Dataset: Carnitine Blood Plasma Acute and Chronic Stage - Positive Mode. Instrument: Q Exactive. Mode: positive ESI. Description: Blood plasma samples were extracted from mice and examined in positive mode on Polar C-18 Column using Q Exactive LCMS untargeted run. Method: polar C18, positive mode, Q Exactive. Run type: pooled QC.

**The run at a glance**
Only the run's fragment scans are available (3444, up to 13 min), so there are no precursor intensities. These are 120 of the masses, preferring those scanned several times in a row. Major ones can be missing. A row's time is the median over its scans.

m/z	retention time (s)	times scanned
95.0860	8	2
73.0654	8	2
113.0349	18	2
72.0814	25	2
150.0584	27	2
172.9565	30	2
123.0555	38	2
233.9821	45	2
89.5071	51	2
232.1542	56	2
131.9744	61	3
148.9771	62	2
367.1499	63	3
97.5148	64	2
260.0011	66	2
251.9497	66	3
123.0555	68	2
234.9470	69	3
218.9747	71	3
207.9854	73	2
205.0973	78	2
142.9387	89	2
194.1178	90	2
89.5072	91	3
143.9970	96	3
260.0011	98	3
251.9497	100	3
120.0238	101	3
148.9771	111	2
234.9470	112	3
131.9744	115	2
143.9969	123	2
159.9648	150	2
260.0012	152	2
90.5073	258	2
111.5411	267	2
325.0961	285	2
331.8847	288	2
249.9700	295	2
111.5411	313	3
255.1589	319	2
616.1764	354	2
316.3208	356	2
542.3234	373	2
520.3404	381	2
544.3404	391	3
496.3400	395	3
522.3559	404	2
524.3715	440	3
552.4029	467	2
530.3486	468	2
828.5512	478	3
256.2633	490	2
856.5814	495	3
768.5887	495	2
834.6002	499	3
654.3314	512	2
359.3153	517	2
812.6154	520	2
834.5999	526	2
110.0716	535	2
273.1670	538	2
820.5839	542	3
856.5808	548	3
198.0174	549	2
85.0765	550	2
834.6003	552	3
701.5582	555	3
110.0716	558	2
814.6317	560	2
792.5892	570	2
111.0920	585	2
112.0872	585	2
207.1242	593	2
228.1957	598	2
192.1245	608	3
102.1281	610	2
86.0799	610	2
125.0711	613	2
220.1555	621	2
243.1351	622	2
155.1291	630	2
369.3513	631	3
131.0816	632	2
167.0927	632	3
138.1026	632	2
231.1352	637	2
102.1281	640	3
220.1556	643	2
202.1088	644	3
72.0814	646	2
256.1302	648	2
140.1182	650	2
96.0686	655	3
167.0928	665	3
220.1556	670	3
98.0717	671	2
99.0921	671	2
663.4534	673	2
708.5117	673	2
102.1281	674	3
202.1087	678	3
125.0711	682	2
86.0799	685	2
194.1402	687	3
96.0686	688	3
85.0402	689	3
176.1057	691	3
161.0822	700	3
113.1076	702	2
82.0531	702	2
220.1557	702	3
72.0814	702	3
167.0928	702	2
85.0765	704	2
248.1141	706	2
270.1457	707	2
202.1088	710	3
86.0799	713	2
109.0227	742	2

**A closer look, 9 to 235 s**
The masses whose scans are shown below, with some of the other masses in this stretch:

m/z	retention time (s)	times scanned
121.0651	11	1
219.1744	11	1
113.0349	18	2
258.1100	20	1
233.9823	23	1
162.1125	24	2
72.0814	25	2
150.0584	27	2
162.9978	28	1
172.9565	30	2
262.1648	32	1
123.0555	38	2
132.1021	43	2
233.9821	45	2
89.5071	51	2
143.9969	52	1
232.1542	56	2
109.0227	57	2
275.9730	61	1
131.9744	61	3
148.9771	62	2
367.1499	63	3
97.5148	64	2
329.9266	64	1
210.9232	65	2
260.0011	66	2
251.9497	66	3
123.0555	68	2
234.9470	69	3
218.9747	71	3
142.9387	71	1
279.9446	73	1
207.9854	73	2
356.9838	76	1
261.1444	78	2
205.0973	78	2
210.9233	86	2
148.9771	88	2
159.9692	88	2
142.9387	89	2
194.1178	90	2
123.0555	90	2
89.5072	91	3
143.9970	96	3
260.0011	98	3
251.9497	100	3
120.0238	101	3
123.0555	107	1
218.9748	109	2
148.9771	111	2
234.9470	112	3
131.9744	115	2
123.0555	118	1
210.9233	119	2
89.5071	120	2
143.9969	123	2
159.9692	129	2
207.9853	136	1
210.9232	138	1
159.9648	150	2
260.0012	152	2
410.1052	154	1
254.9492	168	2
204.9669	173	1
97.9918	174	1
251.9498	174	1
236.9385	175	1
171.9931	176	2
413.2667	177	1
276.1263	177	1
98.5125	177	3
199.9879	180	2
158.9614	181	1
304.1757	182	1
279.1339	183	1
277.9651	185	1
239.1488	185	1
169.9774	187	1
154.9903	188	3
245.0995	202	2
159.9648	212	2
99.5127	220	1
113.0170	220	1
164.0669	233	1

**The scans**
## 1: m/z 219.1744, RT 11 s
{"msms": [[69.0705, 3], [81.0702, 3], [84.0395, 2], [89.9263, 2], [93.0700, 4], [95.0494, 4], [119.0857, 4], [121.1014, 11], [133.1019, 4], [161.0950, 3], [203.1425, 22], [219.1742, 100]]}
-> The ion is C15H23O+. Estimated probability 1.00.
Assigned peaks: 219.1742 C15H23O+ precursor; 133.1019 C10H13+ (C5H10O lost); 121.1014 C9H13+ (C6H10O lost); 119.0857 C9H11+; 95.0494 C6H7O+; 93.0700 C7H9+; 81.0702 C6H9+; 69.0705 C5H9+

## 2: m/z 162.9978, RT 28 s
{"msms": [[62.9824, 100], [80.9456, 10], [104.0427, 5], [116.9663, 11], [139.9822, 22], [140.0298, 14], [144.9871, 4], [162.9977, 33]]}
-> Likely inorganic or metal-containing ion. A better scan would help confirm this. Estimated probability 0.78.

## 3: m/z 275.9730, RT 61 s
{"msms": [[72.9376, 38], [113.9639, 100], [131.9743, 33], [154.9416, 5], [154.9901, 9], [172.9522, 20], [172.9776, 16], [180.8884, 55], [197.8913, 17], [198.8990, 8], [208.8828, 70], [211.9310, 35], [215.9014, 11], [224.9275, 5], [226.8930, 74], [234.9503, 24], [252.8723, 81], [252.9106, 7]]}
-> Likely inorganic or metal-containing ion. Estimated probability 0.80.

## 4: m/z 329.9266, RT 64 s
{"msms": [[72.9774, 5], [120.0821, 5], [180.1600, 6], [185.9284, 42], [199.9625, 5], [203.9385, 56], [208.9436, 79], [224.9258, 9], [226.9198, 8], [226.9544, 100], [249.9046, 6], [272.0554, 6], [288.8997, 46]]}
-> Likely inorganic or metal-containing ion. Estimated probability 0.80.

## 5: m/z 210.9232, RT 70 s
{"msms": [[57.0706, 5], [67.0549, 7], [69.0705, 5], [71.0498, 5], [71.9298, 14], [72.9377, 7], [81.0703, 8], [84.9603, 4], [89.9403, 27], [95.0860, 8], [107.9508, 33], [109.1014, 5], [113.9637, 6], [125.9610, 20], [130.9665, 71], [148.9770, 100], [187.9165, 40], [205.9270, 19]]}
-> Likely inorganic or metal-containing ion. Estimated probability 0.80.

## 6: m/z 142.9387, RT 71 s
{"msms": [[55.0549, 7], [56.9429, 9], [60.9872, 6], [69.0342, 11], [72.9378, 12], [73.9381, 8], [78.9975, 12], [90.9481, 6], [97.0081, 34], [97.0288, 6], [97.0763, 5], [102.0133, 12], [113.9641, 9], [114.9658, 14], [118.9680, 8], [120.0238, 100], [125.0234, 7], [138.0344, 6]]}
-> No annotation.

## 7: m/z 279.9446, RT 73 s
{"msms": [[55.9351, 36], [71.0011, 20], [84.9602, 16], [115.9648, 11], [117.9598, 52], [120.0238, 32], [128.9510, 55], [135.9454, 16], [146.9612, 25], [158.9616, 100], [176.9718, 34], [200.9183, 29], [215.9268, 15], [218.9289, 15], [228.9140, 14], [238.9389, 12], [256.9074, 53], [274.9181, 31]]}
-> Likely inorganic or metal-containing ion. Estimated probability 0.80.

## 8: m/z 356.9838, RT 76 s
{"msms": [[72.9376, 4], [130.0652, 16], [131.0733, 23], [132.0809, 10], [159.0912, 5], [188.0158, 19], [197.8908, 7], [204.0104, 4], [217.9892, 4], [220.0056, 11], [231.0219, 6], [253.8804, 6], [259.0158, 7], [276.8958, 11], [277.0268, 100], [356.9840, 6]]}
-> Reads as iron adduct ion (FeC11H13N2O6S+). Estimated probability 0.57.

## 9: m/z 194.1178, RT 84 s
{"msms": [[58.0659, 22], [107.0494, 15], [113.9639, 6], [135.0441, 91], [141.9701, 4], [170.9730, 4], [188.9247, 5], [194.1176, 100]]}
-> [M]+ of C11H16NO2; a weak lead is (4-carboxyphenyl)methyl-trimethylazanium, C[N+](C)(C)Cc1ccc(C(=O)O)cc1 or something close to it. Estimated probability 0.52.
Ranked candidates for C11H16NO2 [M]+: (4-carboxyphenyl)methyl-trimethylazanium, C[N+](C)(C)Cc1ccc(C(=O)O)cc1 (0.47); (3-carboxyphenyl)methyl-trimethylazanium, C[N+](C)(C)Cc1cccc(C(=O)O)c1 (0.06); other (0.47)
Assigned peaks: 194.1176 C11H16NO2+ precursor; 135.0441 C8H7O2+ (C3H9N lost); 107.0494 C7H7O+ (C4H9NO lost); 58.0659 C3H8N+

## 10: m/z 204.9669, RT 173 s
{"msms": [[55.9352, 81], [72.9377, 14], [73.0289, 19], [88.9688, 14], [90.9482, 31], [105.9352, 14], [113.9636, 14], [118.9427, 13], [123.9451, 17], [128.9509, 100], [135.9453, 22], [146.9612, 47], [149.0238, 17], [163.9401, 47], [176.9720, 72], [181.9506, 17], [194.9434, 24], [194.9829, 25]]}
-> Likely inorganic or metal-containing ion. Estimated probability 0.80.

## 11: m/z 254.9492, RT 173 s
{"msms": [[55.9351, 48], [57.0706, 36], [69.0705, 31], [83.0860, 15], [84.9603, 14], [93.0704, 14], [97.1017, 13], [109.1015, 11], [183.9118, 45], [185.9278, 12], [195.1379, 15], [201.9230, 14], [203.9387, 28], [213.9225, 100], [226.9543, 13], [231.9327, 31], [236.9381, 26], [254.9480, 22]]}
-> Reads as iron adduct ion (FeC7H6N3O2Cl+). Estimated probability 0.65.

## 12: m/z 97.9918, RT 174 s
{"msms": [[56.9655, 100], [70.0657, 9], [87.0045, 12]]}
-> Likely inorganic or metal-containing ion. A better scan would help confirm this. Estimated probability 0.78.

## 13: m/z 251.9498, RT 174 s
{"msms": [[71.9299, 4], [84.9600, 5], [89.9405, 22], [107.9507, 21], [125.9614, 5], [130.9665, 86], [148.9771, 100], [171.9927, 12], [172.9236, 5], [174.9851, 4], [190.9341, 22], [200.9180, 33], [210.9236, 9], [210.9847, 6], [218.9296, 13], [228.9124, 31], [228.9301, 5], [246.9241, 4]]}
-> Likely inorganic or metal-containing ion. Estimated probability 0.80.

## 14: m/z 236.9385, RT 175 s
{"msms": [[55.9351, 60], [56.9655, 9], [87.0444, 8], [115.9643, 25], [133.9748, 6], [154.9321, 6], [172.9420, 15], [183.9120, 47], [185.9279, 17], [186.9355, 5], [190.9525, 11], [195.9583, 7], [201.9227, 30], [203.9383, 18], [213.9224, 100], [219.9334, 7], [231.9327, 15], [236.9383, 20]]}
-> Likely inorganic or metal-containing ion. Estimated probability 0.80.

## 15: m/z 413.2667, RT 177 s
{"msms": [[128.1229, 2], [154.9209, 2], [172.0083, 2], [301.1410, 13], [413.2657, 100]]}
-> Ion C24H38NaO4+, likely [M+Na]+ of C24H38O4; structure open. Estimated probability 0.77. Class: Benzene and substituted derivatives.
Assigned peaks: 413.2657 C24H38NaO4+ precursor; 301.1410 C16H22NaO4+

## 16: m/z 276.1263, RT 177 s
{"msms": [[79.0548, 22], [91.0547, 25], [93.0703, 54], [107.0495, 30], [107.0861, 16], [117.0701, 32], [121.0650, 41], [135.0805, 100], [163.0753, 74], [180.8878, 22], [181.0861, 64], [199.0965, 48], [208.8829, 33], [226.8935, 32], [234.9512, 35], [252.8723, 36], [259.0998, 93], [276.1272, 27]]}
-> Ion C12H22NO4S+, likely [M+NH4]+ of C12H18O4S; structure open. Estimated probability 0.84.
Assigned peaks: 276.1272 C12H22NO4S+ precursor; 259.0998 C12H19O4S+ (NH3 lost); 199.0965 C10H15O4+ (C2H7NS lost); 181.0861 C10H13O3+; 163.0753 C10H11O2+; 135.0805 C9H11O+; 121.0650 C8H9O+; 117.0701 C9H9+; 107.0861 C8H11+; 107.0495 C7H7O+; 93.0703 C7H9+; 91.0547 C7H7+; 79.0548 C6H7+

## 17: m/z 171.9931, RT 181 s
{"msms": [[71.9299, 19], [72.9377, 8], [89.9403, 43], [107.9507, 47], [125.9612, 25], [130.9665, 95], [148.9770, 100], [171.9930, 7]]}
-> Likely inorganic or metal-containing ion. Estimated probability 0.80.

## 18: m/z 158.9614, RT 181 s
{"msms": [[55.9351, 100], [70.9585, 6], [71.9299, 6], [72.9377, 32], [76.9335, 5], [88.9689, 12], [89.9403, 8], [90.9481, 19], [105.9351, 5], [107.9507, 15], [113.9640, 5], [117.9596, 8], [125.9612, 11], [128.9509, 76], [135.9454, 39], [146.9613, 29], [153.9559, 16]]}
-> Likely salt cluster ion. Estimated probability 0.80.

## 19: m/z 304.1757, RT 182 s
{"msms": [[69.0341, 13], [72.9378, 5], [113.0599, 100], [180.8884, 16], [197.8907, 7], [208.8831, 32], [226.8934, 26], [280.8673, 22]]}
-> Likely C=C(C)C(=O)OCCOCCOCCOC(=O)C(=C)C (C14H22O6, [M+NH4]+). Estimated probability 0.74.
Ranked candidates for C14H22O6 [M+NH4]+: C=C(C)C(=O)OCCOCCOCCOC(=O)C(=C)C (0.74); other (0.26)
Assigned peaks: 113.0599 C6H9O2+ from *CCOC(=O)C(=C)C; 69.0341 C4H5O+ from *C(=O)C(=C)C

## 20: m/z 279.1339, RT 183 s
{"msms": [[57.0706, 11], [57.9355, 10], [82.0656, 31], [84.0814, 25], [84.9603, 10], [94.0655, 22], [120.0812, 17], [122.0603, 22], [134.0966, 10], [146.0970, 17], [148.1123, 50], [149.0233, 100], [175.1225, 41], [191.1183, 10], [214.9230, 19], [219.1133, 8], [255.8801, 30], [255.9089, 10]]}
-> Tentative composition C14H19N2O4+. This spectrum alone may not be enough to confirm it. Estimated probability 0.64.
Assigned peaks: 219.1133 C12H15N2O2+ (C2H4O2 lost); 191.1183 C11H15N2O+ (C3H4O3 lost); 175.1225 C11H15N2+; 149.0233 C8H5O3+; 148.1123 C10H14N+; 146.0970 C10H12N+; 134.0966 C9H12N+; 122.0603 C7H8NO+; 120.0812 C8H10N+; 94.0655 C6H8N+; 84.0814 C5H10N+; 82.0656 C5H8N+; 57.0706 C4H9+

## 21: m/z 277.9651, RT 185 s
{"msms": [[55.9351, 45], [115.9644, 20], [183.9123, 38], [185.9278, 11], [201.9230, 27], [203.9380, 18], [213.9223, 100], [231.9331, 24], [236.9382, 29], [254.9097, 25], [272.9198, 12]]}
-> Likely inorganic or metal-containing ion. Estimated probability 0.80.

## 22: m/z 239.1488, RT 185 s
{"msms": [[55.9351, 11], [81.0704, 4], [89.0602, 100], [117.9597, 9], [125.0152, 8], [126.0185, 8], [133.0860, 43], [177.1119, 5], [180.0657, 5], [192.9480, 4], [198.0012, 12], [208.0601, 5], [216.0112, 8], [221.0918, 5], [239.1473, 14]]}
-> Likely pentaethylene glycol, OCCOCCOCCOCCOCCO (C10H22O6, [M+H]+). Estimated probability 0.80. Class: Organooxygen compounds.
Ranked candidates for C10H22O6 [M+H]+: pentaethylene glycol, OCCOCCOCCOCCOCCO (0.80); other (0.20)
Assigned peaks: 239.1473 C10H23O6+ precursor; 177.1119 C8H17O4+ from *CCOCCOCCOCCO; 133.0860 C6H13O3+ from *CCOCCOCCO; 89.0602 C4H9O2+ from *CCOCCO; 81.0704 C6H9+

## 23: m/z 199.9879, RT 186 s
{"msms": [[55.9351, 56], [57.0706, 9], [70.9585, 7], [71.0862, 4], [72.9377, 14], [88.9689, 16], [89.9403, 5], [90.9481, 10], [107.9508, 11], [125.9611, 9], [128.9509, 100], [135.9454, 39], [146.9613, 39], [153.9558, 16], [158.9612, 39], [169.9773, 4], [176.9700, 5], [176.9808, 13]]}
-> Likely inorganic or metal-containing ion. Estimated probability 0.80.

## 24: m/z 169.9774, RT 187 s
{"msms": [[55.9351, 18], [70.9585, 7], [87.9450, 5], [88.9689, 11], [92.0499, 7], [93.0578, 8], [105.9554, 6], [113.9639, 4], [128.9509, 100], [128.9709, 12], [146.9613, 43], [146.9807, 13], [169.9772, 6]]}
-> Likely inorganic or metal-containing ion. Estimated probability 0.80.

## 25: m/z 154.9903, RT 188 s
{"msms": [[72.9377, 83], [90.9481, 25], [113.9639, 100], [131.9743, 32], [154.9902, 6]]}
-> Likely inorganic or metal-containing ion. Estimated probability 0.80.

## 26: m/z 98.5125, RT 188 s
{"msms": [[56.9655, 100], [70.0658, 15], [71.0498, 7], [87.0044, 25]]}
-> Unknown.

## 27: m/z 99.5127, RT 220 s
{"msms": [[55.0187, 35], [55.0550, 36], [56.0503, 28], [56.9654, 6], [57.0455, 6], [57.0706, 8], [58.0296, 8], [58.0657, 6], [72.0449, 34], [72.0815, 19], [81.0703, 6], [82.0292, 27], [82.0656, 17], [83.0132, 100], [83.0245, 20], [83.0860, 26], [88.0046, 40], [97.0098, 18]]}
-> Not annotated.

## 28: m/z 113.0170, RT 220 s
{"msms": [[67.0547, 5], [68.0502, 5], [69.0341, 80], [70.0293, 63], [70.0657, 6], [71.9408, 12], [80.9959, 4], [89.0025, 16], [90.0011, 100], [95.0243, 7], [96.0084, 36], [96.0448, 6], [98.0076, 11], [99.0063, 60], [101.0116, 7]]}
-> Unknown.

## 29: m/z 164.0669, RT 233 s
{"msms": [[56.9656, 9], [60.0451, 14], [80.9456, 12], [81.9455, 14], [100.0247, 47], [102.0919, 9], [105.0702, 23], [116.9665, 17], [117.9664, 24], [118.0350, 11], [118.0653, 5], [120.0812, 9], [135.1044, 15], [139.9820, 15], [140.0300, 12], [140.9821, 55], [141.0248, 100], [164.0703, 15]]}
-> Small ions: 105.0702 C8H9+, 60.0451 C2H6NO+.

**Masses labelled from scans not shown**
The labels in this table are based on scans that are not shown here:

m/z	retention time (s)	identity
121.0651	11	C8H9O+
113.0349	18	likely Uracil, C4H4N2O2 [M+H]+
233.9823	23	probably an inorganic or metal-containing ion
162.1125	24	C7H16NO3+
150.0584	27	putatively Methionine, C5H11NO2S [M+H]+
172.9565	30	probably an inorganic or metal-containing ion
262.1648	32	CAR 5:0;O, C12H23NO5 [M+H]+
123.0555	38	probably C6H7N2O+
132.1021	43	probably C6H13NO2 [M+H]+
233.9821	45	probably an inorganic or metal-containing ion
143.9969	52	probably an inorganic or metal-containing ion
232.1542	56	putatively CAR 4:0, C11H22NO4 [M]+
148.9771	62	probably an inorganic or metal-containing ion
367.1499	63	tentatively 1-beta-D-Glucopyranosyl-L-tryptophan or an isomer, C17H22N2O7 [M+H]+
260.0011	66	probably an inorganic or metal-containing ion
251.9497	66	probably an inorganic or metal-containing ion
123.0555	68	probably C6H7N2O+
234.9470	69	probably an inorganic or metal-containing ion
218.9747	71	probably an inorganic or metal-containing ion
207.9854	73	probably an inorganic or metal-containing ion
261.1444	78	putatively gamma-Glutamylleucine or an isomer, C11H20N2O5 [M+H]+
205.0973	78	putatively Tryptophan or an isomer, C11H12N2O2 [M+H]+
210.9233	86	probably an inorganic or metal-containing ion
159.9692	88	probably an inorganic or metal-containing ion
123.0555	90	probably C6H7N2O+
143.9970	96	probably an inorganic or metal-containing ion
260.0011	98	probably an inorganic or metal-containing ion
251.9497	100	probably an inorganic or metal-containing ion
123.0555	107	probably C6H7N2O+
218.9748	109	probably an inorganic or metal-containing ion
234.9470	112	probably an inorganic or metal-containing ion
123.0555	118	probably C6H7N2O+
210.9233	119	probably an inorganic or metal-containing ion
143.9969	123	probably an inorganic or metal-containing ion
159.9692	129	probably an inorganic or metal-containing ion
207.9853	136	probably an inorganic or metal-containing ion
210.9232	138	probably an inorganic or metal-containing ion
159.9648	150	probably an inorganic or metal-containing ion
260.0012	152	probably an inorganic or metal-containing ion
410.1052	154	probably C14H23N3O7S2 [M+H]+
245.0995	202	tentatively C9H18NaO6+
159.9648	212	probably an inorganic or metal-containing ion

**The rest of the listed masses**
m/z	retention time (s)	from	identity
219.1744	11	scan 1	C15H23O+
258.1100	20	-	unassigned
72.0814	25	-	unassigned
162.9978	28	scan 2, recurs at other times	probably an inorganic or metal-containing ion (perhaps background, or a peak's tail)
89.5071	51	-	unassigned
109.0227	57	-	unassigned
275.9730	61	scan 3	probably an inorganic or metal-containing ion
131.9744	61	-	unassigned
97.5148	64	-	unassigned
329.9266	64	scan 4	probably an inorganic or metal-containing ion
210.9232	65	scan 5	probably an inorganic or metal-containing ion
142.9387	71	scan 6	unassigned
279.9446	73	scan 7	probably an inorganic or metal-containing ion
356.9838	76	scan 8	probably an iron adduct ion
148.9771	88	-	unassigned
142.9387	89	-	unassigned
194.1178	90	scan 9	tentatively (4-carboxyphenyl)methyl-trimethylazanium or an isomer, C11H16NO2 [M]+, usually a lab contaminant
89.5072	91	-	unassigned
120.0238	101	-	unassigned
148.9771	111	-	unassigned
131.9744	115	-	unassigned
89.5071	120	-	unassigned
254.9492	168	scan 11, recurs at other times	probably an iron adduct ion (perhaps background, or a peak's tail)
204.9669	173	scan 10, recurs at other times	probably an inorganic or metal-containing ion (perhaps background, or a peak's tail)
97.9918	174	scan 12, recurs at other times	probably an inorganic or metal-containing ion (perhaps background, or a peak's tail)
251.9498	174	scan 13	probably an inorganic or metal-containing ion
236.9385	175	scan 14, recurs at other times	probably an inorganic or metal-containing ion (perhaps background, or a peak's tail)
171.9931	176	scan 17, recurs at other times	probably an inorganic or metal-containing ion (perhaps background, or a peak's tail)
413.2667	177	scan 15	probably C24H38O4 [M+Na]+
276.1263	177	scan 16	probably C12H18O4S [M+NH4]+
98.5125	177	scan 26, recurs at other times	unassigned (perhaps background, or a peak's tail)
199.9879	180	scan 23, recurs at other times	probably an inorganic or metal-containing ion (perhaps background, or a peak's tail)
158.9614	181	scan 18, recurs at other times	probably a salt cluster ion (perhaps background, or a peak's tail)
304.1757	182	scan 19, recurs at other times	likely C=C(C)C(=O)OCCOCCOCCOC(=O)C(=C)C, C14H22O6 [M+NH4]+, usually a lab contaminant (perhaps background, or a peak's tail)
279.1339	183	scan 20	tentatively C14H19N2O4+
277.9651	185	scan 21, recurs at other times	probably an inorganic or metal-containing ion (perhaps background, or a peak's tail)
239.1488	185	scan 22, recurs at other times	likely pentaethylene glycol, C10H22O6 [M+H]+, usually a lab contaminant (perhaps background, or a peak's tail)
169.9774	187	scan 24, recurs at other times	probably an inorganic or metal-containing ion (perhaps background, or a peak's tail)
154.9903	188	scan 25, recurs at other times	probably an inorganic or metal-containing ion (perhaps background, or a peak's tail)
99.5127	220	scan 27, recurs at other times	unassigned (perhaps background, or a peak's tail)
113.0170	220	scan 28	unassigned
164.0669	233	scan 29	unassigned